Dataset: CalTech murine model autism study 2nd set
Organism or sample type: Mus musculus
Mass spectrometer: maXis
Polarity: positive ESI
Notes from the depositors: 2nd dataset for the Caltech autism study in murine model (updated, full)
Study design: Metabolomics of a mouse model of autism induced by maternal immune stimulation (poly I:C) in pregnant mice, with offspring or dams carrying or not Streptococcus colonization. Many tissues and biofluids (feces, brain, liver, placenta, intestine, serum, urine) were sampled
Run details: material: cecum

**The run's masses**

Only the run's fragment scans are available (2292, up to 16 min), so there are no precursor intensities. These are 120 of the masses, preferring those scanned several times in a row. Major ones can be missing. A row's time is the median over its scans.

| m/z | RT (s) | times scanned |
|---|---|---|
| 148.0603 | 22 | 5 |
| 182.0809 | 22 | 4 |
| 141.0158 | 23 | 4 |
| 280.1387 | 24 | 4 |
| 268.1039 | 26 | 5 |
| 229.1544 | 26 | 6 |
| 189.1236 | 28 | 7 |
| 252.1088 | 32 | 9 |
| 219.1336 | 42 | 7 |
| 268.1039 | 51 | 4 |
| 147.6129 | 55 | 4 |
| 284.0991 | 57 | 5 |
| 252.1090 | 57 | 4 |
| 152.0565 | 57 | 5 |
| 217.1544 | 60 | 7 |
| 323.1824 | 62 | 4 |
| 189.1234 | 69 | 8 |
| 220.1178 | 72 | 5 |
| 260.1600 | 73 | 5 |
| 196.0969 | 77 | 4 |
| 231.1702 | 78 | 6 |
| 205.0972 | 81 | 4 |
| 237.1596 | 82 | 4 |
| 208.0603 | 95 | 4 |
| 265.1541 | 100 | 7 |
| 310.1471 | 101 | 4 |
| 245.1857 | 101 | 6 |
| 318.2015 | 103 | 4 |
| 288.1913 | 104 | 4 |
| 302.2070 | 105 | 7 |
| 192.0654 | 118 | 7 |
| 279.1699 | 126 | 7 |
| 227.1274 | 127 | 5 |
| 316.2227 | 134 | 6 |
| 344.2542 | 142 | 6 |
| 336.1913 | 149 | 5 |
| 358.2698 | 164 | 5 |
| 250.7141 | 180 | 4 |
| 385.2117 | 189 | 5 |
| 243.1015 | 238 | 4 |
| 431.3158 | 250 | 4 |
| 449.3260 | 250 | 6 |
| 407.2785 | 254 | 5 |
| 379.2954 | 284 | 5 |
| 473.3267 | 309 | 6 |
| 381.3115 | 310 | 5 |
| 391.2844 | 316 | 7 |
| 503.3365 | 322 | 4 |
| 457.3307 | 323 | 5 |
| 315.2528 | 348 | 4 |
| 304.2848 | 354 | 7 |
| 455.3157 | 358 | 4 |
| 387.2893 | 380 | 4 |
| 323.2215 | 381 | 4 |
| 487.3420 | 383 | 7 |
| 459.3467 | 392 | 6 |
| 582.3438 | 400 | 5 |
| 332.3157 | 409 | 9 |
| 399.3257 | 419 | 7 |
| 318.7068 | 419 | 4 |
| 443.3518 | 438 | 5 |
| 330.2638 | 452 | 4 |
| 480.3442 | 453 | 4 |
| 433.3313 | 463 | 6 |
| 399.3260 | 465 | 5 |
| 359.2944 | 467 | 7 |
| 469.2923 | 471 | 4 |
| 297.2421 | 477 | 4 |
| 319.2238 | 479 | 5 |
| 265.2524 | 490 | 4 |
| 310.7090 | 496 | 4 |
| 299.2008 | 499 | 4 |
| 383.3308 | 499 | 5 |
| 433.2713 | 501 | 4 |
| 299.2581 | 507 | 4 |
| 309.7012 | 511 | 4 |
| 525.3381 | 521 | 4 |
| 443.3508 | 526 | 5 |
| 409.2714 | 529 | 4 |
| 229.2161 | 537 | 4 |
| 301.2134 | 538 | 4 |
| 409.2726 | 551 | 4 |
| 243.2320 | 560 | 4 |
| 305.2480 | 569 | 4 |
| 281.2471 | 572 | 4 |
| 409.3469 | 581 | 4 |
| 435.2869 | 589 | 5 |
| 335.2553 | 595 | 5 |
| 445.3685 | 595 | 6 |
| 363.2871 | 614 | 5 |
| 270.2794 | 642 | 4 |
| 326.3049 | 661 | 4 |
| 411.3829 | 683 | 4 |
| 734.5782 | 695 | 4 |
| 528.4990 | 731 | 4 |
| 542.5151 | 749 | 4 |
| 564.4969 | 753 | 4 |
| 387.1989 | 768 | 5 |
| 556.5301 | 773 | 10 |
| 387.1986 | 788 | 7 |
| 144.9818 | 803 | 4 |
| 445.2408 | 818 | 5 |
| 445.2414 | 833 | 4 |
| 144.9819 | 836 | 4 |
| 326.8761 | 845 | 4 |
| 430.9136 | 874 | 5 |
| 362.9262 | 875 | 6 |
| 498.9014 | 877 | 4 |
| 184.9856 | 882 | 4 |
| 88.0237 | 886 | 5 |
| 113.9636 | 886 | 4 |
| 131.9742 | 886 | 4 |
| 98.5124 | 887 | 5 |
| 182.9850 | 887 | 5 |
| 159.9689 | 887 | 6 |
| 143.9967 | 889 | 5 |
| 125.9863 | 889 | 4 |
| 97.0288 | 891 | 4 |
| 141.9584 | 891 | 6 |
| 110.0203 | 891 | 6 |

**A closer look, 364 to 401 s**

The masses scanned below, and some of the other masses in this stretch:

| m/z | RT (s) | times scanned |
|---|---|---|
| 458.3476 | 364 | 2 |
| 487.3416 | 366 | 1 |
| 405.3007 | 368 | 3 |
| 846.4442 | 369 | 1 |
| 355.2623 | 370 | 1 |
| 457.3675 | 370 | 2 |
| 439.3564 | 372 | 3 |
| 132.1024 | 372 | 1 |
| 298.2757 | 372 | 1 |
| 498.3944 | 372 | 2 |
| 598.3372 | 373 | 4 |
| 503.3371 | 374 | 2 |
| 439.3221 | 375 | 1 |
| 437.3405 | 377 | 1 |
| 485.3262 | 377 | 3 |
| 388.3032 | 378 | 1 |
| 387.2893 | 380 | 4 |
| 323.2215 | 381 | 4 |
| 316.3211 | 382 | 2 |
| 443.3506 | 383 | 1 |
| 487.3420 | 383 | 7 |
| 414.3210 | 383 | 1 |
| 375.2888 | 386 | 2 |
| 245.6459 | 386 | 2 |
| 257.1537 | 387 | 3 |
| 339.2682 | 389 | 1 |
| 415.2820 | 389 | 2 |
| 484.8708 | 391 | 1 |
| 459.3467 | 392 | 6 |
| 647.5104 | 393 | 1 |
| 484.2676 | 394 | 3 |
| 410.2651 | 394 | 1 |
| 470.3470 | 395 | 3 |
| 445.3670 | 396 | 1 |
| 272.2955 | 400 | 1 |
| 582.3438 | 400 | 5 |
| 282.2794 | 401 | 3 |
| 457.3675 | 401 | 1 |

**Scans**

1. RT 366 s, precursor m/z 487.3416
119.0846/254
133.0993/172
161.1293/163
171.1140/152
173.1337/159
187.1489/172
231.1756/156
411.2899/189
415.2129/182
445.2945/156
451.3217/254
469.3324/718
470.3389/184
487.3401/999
The ion is C30H47O5+. Confidence 0.99.
Peaks:
119.0846: C9H11+
173.1337: C13H17+
187.1489: C14H19+
231.1756: C16H23O+
411.2899: C27H39O3+ (C3H8O2 lost)
445.2945: C27H41O5+ (C3H6 lost)
451.3217: C30H43O3+ (2 H2O lost)
469.3324: C30H45O4+ (H2O lost)
470.3389: C30H46O4+•
487.3401: C30H47O5+ (precursor)

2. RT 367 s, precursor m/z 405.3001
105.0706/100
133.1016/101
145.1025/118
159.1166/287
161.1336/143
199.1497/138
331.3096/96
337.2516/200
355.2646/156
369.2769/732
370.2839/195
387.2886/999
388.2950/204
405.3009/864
Ion C25H41O4+, likely [M+H]+ of C25H40O4; structure open. Confidence 0.94. Class: Steroids and steroid derivatives.
Peaks:
105.0706: C8H9+
133.1016: C10H13+
145.1025: C11H13+
159.1166: C12H15+
161.1336: C12H17+
199.1497: C15H19+
337.2516: C24H33O+
355.2646: C24H35O2+
369.2769: C25H37O2+ (2 H2O lost)
370.2839: C25H38O2+•
387.2886: C25H39O3+ (H2O lost)
388.2950: C25H40O3+•
405.3009: C25H41O4+ (precursor)

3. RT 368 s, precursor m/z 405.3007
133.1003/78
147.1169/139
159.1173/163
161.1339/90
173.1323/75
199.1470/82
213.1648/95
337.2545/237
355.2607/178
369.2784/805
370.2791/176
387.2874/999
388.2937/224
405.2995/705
Ion C25H41O4+, likely [M+H]+ of C25H40O4; structure open. Confidence 0.95. Class: Steroids and steroid derivatives.
Peaks:
133.1003: C10H13+
147.1169: C11H15+
159.1173: C12H15+
173.1323: C13H17+
199.1470: C15H19+
213.1648: C16H21+
337.2545: C24H33O+
355.2607: C24H35O2+
369.2784: C25H37O2+ (2 H2O lost)
387.2874: C25H39O3+ (H2O lost)
405.2995: C25H41O4+ (precursor)

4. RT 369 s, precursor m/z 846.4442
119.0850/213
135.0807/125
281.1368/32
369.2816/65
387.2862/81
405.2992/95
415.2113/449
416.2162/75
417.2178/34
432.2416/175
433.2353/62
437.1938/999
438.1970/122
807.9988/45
Tentative composition C48H64NO12+. Another ion of the same compound would help confirm this. Confidence 0.77.
Peaks:
119.0850: C9H11+
135.0807: C9H11O+
369.2816: C25H37O2+
405.2992: C25H41O4+
415.2113: C24H31O6+
433.2353: C28H33O4+
437.1938: C26H29O6+

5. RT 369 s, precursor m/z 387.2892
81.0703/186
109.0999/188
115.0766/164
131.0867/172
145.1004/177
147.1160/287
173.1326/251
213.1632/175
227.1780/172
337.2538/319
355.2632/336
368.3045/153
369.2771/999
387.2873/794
The ion is C25H39O3+. Confidence 0.99.
Peaks:
81.0703: C6H9+
115.0766: C6H11O2+
131.0867: C10H11+
145.1004: C11H13+
147.1160: C11H15+
173.1326: C13H17+
213.1632: C16H21+
227.1780: C17H23+
337.2538: C24H33O+
355.2632: C24H35O2+ (CH4O lost)
369.2771: C25H37O2+ (H2O lost)
387.2873: C25H39O3+ (precursor)

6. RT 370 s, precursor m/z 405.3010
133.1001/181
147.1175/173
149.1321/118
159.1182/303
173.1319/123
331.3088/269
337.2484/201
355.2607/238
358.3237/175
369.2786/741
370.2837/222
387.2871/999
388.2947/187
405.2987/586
Ion C25H41O4+, likely [M+H]+ of C25H40O4; structure open. Confidence 0.91.
Peaks:
133.1001: C10H13+
147.1175: C11H15+
149.1321: C11H17+
173.1319: C13H17+
355.2607: C24H35O2+
369.2786: C25H37O2+ (2 H2O lost)
387.2871: C25H39O3+ (H2O lost)
388.2947: C25H40O3+•
405.2987: C25H41O4+ (precursor)

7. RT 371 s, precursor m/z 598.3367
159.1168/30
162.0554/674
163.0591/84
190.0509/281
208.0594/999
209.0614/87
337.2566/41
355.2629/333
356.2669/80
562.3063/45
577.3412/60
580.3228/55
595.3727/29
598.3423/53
Tentative formulas, best first: C27H53NO11P+, score 0.75. The first would be C27H52NO11P as [M+H]+. Under C27H53NO11P+: peaks explained: 580.3228 C27H51NO10P+, 337.2566 C17H37O6+, 208.0594 C10H10NO4+, 190.0509 C10H8NO3+, 162.0554 C9H8NO2+. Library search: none.

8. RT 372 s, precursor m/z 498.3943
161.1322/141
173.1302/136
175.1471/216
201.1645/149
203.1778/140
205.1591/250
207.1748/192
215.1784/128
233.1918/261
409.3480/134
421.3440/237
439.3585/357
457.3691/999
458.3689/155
Tentative composition C32H52NO3+. Confidence 0.78.
Peaks:
161.1322: C12H17+
175.1471: C13H19+
201.1645: C15H21+
205.1591: C14H21O+
207.1748: C14H23O+
215.1784: C16H23+
233.1918: C16H25O+
409.3480: C29H45O+ (C3H7NO2 lost)
421.3440: C30H45O+ (C2H7NO2 lost)
439.3585: C30H47O2+ (C2H5NO lost)
457.3691: C30H49O3+ (C2H3N lost)

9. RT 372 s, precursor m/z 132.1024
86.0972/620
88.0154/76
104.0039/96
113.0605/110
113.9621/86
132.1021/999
Ion C6H14NO2+, likely [M+H]+ of C6H13NO2; structure open. Confidence 0.98. Class: Carboxylic acids and derivatives.
Peaks:
86.0972: C5H12N+ (CH2O2 lost)
132.1021: C6H14NO2+ (precursor)

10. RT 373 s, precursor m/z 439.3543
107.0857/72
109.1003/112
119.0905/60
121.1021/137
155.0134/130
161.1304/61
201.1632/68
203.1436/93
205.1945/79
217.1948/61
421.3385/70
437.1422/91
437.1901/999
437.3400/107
The ion is C30H47O2+. A better scan would help confirm this.

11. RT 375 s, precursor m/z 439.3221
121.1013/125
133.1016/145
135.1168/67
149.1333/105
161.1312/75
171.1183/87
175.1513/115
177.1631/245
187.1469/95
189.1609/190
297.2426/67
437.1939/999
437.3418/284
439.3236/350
Tentative composition C29H43O3+. Much of the strong signal is not assigned to this ion.

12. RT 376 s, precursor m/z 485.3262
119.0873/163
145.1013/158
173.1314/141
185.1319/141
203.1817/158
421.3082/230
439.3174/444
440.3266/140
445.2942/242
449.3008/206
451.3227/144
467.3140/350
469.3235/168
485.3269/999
The ion is C30H45O5+. Confidence 0.98.
Peaks:
145.1013: C11H13+
173.1314: C13H17+
185.1319: C14H17+
421.3082: C29H41O2+ (CH2O2 + H2O lost)
439.3174: C29H43O3+ (CH2O2 lost)
440.3266: C29H44O3+•
445.2942: C27H41O5+ (C3H4 lost)
467.3140: C30H43O4+ (H2O lost)
485.3269: C30H45O5+ (precursor)
Structure candidates for C30H44O5 [M+H]+, most likely first:
20% C=C(C)C1CCC2(C(=O)O)CCC3(C(=O)O)C(CCC4C5(C)CCC(=O)C(C)(C)C5CCC43C)C12
5% CC1(C(=O)O)CCC2(C)CCC3(C)C(=CC(=O)C4C5(C)CCC(=O)OC(C)(C)C5CCC43C)C2C1
75% other

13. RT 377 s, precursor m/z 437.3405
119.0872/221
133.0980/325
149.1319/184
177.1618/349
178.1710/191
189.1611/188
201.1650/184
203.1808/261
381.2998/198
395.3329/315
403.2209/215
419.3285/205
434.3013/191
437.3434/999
Tentative composition C30H45O2+. Much of the strong signal is not assigned to this ion.

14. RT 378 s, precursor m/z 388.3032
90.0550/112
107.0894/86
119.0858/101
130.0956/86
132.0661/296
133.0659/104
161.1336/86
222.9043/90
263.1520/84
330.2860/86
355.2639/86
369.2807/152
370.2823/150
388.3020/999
Low-mass fragments fit 161.1336 C12H17+, 132.0661 C5H10NO3+, 119.0858 C9H11+, 90.0550 C3H8NO2+. No formula scored well. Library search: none.

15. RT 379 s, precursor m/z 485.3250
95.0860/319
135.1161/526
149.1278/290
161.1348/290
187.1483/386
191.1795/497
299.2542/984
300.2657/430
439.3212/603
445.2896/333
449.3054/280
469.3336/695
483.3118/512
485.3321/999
Mass differences fit 2 H2O to 449.3054, CH2O2 to 439.3212. Low-mass fragments fit 149.1278 C6H17N2O2+, 95.0860 C7H11+. No formula scored well. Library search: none.

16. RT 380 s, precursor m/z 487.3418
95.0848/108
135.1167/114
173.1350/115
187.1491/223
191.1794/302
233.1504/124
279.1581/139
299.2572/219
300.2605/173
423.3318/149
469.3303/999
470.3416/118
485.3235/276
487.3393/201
Ion C30H47O5+, likely [M+H]+ of C30H46O5; structure open. Confidence 0.94.
Peaks:
95.0848: C7H11+
135.1167: C10H15+
187.1491: C14H19+
191.1794: C14H23+
279.1581: C16H23O4+
299.2572: C18H35O3+
469.3303: C30H45O4+ (H2O lost)
470.3416: C30H46O4+•
487.3393: C30H47O5+ (precursor)
Structure candidates for C30H46O5 [M+H]+, most likely first:
19% CC1(C(=O)O)CCC2(C(=O)O)CCC3(C)C(=CCC4C5(C)CCC(O)C(C)(C)C5CCC43C)C2C1
81% other

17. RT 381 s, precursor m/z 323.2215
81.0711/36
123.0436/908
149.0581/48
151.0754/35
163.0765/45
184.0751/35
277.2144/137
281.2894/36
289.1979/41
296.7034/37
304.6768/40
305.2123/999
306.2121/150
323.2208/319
Ion C19H31O4+, likely [M+H]+ of C19H30O4; structure open. Confidence 0.93.
Peaks:
123.0436: C7H7O2+
163.0765: C10H11O2+
277.2144: C18H29O2+ (CH2O2 lost)
305.2123: C19H29O3+ (H2O lost)
323.2208: C19H31O4+ (precursor)
Structure candidates for C19H30O4 [M+H]+, most likely first:
17% O=C(O)CCCCCCCCCCCCc1cc(O)cc(O)c1 (in silico)
83% other

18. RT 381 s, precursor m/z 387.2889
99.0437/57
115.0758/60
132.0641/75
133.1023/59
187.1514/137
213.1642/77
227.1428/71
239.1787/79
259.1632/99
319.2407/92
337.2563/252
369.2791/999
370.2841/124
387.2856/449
The ion is C25H39O3+. Confidence 0.98.
Peaks:
99.0437: C5H7O2+
115.0758: C6H11O2+
133.1023: C10H13+
213.1642: C16H21+
227.1428: C16H19O+
239.1787: C18H23+
319.2407: C24H31+
369.2791: C25H37O2+ (H2O lost)
387.2856: C25H39O3+ (precursor)

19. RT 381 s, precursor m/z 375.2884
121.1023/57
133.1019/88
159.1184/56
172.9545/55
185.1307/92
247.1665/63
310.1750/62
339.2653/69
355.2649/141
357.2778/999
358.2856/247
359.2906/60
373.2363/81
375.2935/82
The ion is C24H39O3+. Confidence 0.98.
Peaks:
121.1023: C9H13+
133.1019: C10H13+
357.2778: C24H37O2+ (H2O lost)
358.2856: C24H38O2+•
375.2935: C24H39O3+ (precursor)

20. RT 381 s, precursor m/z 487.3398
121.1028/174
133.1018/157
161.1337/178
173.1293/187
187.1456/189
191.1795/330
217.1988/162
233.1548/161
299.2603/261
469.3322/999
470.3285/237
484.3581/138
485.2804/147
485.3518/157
Ion C30H47O5+, likely [M+H]+ of C30H46O5; structure open. Confidence 0.94. Class: Prenol lipids.
Peaks:
133.1018: C10H13+
161.1337: C12H17+
191.1795: C14H23+
233.1548: C15H21O2+
299.2603: C18H35O3+
469.3322: C30H45O4+ (H2O lost)
Structure candidates for C30H46O5 [M+H]+, most likely first:
19% CC1(C(=O)O)CCC2(C(=O)O)CCC3(C)C(=CCC4C5(C)CCC(O)C(C)(C)C5CCC43C)C2C1
81% other

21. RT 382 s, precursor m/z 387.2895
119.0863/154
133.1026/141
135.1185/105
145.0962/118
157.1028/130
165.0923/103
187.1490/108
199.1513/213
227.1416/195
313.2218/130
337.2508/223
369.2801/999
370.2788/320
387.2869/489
The ion is C25H39O3+. Confidence 0.99.
Peaks:
119.0863: C9H11+
165.0923: C10H13O2+
187.1490: C14H19+
227.1416: C16H19O+
337.2508: C24H33O+
369.2801: C25H37O2+ (H2O lost)

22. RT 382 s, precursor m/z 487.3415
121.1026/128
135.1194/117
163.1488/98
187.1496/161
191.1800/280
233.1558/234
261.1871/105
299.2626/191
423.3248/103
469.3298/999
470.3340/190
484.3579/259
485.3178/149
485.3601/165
Ion C30H47O5+, likely [M+H]+ of C30H46O5; structure open. Confidence 0.95.
Peaks:
163.1488: C12H19+
187.1496: C14H19+
191.1800: C14H23+
261.1871: C17H25O2+
423.3248: C29H43O2+ (CH2O2 + H2O lost)
469.3298: C30H45O4+ (H2O lost)
Structure candidates for C30H46O5 [M+H]+, most likely first:
19% CC1(C(=O)O)CCC2(C(=O)O)CCC3(C)C(=CCC4C5(C)CCC(O)C(C)(C)C5CCC43C)C2C1
81% other

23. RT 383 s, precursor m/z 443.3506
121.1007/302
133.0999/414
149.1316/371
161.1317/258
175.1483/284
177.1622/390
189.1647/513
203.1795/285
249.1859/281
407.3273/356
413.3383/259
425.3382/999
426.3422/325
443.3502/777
The ion is C29H47O3+.

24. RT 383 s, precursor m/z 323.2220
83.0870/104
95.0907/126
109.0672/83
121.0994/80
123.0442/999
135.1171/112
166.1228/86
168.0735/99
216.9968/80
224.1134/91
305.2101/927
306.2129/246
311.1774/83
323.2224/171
Ion C19H31O4+, likely [M+H]+ of C19H30O4; structure open. Confidence 0.84.
Peaks:
123.0442: C7H7O2+
135.1171: C10H15+
305.2101: C19H29O3+ (H2O lost)
323.2224: C19H31O4+ (precursor)
Structure candidates for C19H30O4 [M+H]+, most likely first:
12% 1-(3,5-dihydroxyphenyl)-12-hydroxytridecan-2-one, CC(O)CCCCCCCCCC(=O)Cc1cc(O)cc(O)c1
6% 13-(3,5-dihydroxyphenyl)-12-hydroxytridecan-6-one, CCCCCC(=O)CCCCCC(O)Cc1cc(O)cc(O)c1
3% O=C(O)CCCCCCCCCCCCc1ccc(O)c(O)c1 (in silico)
79% other

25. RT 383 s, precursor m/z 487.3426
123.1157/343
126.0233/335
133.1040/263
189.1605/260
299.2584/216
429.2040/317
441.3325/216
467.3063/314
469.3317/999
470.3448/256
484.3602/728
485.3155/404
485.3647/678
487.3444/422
The ion is C30H47O5+. Much of the strong signal is not assigned to this ion.

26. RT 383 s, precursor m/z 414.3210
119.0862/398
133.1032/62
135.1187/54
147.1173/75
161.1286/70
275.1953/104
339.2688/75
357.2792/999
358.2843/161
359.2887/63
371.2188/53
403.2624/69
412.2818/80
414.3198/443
Tentative composition C23H44NO5+. A better scan would help confirm this. Much of the strong signal is not assigned to this ion.

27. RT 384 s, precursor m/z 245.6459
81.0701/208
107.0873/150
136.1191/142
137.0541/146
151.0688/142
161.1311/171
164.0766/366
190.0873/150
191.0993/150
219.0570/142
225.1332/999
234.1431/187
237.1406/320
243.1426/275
No formula scored well. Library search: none.

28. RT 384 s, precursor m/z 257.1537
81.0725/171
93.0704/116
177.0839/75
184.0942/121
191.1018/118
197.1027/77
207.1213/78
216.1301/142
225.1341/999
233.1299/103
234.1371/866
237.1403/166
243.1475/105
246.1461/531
Low-mass fragments fit 93.0704 C7H9+. No formula scored well. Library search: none.

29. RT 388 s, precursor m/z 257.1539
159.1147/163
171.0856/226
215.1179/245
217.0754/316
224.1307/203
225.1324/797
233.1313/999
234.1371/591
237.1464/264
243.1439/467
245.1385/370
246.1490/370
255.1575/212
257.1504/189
Mass differences fit HF to 237.1464. No formula scored well. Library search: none.

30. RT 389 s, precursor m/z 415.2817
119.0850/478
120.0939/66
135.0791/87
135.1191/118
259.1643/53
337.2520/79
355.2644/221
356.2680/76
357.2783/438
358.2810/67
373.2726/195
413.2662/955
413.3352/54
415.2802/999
Ion C24H40NaO4+, likely [M+Na]+ of C24H40O4; structure open. Confidence 0.85.
Peaks:
119.0850: C9H11+
135.0791: C7H12NaO+
355.2644: C24H35O2+
373.2726: C22H38NaO3+ (C2H2O lost)
415.2802: C24H40NaO4+ (precursor)
Structure candidates for C24H40O4 [M+Na]+, most likely first:
7% Deoxycholic acid, CC(CCC(=O)O)C1CCC2C3CCC4CC(O)CCC4(C)C3CC(O)C12C
4% ChenoDeoxyCholic acid, CC(CCC(=O)O)C1CCC2C3C(O)CC4CC(O)CCC4(C)C3CCC12C
89% other

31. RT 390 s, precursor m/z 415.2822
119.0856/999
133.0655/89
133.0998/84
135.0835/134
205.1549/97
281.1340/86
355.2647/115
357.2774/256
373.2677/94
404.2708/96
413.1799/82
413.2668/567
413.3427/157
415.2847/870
The ion is C24H40NaO4+. Confidence 0.99.
Peaks:
119.0856: C9H11+
133.0655: C9H9O+
205.1549: C12H22NaO+
355.2647: C24H35O2+
415.2847: C24H40NaO4+ (precursor)
Structure candidates for C24H40O4 [M+Na]+, most likely first:
6% ChenoDeoxyCholic acid, CC(CCC(=O)O)C1CCC2C3C(O)CC4CC(O)CCC4(C)C3CCC12C
5% Deoxycholic acid, CC(CCC(=O)O)C1CCC2C3CCC4CC(O)CCC4(C)C3CC(O)C12C
89% other

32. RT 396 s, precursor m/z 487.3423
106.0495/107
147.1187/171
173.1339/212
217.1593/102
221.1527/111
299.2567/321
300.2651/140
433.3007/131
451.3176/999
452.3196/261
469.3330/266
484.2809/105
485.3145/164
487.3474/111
The ion is C30H47O5+. Confidence 0.99.
Peaks:
173.1339: C13H17+
217.1593: C15H21O+
221.1527: C14H21O2+
299.2567: C18H35O3+
451.3176: C30H43O3+ (2 H2O lost)
469.3330: C30H45O4+ (H2O lost)
487.3474: C30H47O5+ (precursor)

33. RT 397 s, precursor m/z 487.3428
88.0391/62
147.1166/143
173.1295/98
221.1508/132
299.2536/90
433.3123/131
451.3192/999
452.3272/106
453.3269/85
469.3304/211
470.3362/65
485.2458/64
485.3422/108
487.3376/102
Ion C30H47O5+, likely [M+H]+ of C30H46O5; structure open. Confidence 0.78.
Peaks:
147.1166: C11H15+
433.3123: C30H41O2+ (3 H2O lost)
451.3192: C30H43O3+ (2 H2O lost)
452.3272: C30H44O3+•
469.3304: C30H45O4+ (H2O lost)
487.3376: C30H47O5+ (precursor)

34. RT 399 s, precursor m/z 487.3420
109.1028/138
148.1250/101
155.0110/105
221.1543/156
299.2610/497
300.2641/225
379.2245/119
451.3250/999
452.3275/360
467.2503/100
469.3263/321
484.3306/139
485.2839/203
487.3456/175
The ion is C30H47O5+. A better scan would help confirm this.

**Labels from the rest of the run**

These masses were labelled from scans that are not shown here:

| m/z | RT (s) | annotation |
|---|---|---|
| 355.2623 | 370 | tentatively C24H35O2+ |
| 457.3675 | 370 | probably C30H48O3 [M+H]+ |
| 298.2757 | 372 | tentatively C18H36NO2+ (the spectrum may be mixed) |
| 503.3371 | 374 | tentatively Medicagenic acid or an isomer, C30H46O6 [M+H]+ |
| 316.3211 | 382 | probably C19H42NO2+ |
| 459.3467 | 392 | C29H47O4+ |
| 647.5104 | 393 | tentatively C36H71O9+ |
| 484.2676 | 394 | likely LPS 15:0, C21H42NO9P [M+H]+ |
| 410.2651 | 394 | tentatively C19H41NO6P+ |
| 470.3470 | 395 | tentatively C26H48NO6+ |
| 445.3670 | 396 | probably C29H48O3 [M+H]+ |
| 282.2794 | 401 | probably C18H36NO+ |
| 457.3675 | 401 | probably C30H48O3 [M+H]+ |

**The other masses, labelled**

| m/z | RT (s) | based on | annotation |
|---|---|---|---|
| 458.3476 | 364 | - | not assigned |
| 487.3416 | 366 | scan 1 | C30H47O5+ |
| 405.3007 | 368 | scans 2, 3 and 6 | probably C25H40O4 [M+H]+ |
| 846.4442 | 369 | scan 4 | tentatively C48H64NO12+ |
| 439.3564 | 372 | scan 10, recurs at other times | probably C30H47O2+ (perhaps background, or a peak's tail) |
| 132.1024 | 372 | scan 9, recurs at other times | probably C6H13NO2 [M+H]+ (perhaps background, or a peak's tail) |
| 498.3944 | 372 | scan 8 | tentatively C32H52NO3+ |
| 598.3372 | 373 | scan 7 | not assigned |
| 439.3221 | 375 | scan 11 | tentatively C29H43O3+ (the spectrum may be mixed) |
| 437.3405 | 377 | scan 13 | tentatively C30H45O2+ (the spectrum may be mixed) |
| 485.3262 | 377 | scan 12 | C30H45O5+ |
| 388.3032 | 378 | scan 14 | not assigned |
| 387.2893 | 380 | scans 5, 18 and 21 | C25H39O3+ |
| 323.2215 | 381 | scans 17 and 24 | probably C19H30O4 [M+H]+ |
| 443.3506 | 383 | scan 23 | probably C29H47O3+ |
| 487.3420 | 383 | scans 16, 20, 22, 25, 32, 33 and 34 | probably C30H46O5 [M+H]+ |
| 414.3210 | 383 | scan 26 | tentatively C23H44NO5+ (the spectrum may be mixed) |
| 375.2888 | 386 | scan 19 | C24H39O3+ |
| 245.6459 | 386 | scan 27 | not assigned |
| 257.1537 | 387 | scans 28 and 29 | not assigned |
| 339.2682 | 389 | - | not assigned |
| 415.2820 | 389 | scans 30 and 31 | probably C24H40O4 [M+Na]+ |
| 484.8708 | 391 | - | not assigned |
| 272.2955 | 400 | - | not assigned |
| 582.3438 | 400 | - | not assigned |